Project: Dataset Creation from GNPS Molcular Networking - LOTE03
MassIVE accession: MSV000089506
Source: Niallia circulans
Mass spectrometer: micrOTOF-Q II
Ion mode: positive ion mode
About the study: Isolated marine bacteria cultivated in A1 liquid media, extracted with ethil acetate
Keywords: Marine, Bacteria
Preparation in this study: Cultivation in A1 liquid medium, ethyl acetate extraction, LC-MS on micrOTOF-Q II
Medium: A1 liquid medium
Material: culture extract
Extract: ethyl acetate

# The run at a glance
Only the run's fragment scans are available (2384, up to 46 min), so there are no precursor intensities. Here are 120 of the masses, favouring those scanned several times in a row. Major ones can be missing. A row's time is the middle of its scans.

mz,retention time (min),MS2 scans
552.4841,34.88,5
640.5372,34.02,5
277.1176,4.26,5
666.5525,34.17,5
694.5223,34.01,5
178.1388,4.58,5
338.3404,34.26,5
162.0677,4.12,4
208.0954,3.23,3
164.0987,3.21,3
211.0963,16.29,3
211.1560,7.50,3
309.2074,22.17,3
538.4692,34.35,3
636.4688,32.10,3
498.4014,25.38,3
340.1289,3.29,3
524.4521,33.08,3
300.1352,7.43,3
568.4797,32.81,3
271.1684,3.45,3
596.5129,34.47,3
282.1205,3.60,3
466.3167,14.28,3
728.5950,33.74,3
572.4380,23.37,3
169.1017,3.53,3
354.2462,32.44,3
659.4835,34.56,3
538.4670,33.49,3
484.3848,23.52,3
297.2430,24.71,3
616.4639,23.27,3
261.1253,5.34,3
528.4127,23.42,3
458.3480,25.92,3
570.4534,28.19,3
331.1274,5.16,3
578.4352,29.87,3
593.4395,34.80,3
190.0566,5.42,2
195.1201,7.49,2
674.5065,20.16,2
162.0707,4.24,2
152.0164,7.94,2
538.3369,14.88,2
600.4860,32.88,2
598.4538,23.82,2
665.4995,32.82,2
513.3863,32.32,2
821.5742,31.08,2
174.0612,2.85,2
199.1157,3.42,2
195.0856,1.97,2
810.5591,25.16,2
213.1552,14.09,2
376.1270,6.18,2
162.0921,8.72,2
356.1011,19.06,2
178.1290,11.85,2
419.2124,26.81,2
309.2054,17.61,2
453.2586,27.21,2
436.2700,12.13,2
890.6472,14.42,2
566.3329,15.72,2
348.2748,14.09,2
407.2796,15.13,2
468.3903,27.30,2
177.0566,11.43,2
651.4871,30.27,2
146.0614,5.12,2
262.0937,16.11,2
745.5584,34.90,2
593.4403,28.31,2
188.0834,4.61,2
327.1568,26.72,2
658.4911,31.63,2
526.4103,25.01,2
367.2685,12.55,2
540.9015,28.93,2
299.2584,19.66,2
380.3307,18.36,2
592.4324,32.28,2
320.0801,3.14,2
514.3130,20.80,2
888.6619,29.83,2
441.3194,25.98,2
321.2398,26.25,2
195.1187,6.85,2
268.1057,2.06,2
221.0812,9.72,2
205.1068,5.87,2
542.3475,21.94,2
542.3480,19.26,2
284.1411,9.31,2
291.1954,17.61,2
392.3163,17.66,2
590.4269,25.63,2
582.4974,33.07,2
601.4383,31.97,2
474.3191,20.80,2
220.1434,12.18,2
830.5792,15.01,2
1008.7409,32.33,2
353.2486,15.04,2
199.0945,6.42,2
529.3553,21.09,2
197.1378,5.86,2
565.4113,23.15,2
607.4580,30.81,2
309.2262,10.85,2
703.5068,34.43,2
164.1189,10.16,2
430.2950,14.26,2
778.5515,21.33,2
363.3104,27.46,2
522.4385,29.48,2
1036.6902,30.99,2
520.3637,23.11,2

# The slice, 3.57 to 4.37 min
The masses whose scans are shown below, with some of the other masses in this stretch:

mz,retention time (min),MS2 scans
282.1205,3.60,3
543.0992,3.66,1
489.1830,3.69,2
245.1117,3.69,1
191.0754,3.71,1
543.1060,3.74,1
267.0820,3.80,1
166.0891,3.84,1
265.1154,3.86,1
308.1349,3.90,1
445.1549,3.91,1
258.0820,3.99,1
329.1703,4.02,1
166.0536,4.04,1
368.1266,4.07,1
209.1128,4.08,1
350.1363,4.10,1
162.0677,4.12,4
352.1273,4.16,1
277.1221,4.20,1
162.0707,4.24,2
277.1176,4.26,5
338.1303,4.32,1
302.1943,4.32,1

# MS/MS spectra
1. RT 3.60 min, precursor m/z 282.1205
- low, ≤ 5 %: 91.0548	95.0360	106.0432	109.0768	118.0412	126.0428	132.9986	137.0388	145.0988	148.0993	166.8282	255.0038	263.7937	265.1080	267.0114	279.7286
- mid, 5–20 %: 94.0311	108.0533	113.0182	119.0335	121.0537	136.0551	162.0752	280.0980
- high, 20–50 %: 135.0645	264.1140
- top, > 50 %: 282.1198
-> Best ion formula, uncertain: C11H16N5O4+. This scan alone may not settle the call.

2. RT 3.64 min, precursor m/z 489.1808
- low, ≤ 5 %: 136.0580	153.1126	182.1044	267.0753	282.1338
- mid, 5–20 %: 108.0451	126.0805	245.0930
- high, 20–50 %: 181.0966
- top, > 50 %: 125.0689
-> Best ion formula, uncertain: C20H33N4O6S2+.

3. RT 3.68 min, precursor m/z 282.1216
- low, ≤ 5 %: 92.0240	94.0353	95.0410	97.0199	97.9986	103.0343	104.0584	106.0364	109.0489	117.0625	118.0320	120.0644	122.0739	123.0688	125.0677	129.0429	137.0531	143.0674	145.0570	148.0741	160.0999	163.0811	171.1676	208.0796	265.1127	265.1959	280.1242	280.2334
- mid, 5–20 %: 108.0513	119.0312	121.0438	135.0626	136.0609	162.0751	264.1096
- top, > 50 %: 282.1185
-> Best ion formula, uncertain: C11H16N5O4+. This scan alone may not settle the call.

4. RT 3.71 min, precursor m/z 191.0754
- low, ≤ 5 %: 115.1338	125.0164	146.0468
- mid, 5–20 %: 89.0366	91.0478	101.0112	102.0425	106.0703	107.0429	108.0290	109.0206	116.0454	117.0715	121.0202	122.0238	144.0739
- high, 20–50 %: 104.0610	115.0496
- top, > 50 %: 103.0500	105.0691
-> By mass alone: 115.0496 C4H7N2O2+, 103.0500 C3H7N2O2+. No formula scored well. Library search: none.

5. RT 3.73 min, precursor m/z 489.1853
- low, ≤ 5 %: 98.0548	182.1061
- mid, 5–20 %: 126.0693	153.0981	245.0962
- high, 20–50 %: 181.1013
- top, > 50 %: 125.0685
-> Best ion formula, uncertain: C20H33N4O6S2+.

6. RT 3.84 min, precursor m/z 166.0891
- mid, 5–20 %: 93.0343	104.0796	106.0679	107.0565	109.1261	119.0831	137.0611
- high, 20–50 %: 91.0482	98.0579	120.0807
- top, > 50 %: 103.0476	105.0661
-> No formula scored well. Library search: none.

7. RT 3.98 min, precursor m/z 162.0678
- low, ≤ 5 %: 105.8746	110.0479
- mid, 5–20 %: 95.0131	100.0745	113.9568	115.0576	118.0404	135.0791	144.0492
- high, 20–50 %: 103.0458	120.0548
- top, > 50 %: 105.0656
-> By mass alone: 95.0131 C5H3O2+. No formula scored well. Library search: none.

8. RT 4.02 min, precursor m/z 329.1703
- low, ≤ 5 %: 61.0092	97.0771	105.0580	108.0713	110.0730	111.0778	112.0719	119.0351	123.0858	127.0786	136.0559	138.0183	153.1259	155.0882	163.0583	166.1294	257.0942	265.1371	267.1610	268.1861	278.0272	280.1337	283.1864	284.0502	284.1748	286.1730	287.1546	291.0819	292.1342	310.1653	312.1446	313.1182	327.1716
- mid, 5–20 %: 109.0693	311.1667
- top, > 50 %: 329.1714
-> Mass differences fit NH3 to 312.1446. By mass alone: 97.0771 C5H9N2+. No formula scored well. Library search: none.

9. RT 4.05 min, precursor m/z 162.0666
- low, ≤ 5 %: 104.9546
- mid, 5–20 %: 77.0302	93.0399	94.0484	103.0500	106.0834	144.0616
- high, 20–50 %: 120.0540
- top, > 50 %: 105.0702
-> Best ion formula, uncertain: C8H8N3O+. This spectrum alone may not be enough to confirm it. Some main peaks are unassigned, so the spectrum may be mixed.

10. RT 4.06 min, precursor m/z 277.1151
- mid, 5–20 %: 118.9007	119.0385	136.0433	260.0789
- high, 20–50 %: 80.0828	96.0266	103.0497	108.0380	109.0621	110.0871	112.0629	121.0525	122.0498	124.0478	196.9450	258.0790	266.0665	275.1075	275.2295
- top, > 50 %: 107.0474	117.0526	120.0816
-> By mass alone: 120.0816 C8H10N+, 103.0497 C3H7N2O2+. Possible markers: 120.0816 (phenylalanine immonium). No formula scored well. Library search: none.

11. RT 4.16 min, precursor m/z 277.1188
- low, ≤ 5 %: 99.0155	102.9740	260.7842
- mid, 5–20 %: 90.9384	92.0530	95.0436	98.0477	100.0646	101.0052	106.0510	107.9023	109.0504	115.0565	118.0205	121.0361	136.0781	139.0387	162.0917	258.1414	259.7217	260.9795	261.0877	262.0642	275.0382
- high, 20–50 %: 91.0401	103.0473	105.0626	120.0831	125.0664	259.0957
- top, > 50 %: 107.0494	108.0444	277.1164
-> C14H17N2O4+; most likely C14H16N2O4 as [M+H]+. No structure assigned.

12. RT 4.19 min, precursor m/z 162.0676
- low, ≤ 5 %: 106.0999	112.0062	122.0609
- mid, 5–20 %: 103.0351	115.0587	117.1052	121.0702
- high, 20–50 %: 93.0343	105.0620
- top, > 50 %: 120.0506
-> Best ion formula, uncertain: C8H8N3O+. This scan alone may not settle the call. Some main peaks are unassigned, so the spectrum may be mixed.

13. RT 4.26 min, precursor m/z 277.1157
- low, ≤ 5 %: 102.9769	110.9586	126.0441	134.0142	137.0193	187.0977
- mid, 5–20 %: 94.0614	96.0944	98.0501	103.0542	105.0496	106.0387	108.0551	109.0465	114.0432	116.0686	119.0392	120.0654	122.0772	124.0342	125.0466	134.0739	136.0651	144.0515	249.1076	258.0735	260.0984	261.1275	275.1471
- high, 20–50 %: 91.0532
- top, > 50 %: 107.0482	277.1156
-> Best ion formula, uncertain: C12H18N2NaO4+.
Peak assignments:
277.1156 precursor
187.0977 C9H15O4+ (loss of C3H3N2Na)
120.0654 C4H10NO3+
107.0482 C7H7O+
103.0542 C8H7+
91.0532 C7H7+

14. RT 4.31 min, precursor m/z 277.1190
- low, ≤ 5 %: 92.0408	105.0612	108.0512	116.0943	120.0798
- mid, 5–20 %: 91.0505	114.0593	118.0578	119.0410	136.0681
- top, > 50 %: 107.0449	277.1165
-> C14H17N2O4+; most likely C14H16N2O4 as [M+H]+. No structure assigned.
Peak assignments:
277.1165 precursor
107.0449 C2H7N2O3+
91.0505 C2H7N2O2+

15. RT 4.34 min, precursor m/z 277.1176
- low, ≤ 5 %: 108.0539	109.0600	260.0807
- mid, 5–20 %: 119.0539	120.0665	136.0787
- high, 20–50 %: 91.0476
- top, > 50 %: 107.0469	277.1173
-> C14H17N2O4+; most likely C14H16N2O4 as [M+H]+. No structure assigned. Some main peaks are unassigned, so the spectrum may be mixed.

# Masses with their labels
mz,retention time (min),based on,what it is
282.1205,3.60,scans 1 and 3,tentatively C11H16N5O4+
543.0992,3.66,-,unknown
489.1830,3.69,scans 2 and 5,tentatively C20H33N4O6S2+
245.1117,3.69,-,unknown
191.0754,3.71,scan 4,unknown
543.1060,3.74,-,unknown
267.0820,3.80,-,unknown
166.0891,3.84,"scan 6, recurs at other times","unknown (perhaps background, or a peak's tail)"
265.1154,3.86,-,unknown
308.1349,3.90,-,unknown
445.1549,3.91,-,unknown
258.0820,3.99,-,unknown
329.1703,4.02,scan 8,unknown
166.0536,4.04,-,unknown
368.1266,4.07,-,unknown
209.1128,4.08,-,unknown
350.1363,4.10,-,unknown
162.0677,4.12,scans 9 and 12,tentatively C8H8N3O+ (the spectrum may be mixed)
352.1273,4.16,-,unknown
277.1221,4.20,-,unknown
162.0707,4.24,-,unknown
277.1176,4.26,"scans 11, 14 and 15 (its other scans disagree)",probably C14H16N2O4 [M+H]+
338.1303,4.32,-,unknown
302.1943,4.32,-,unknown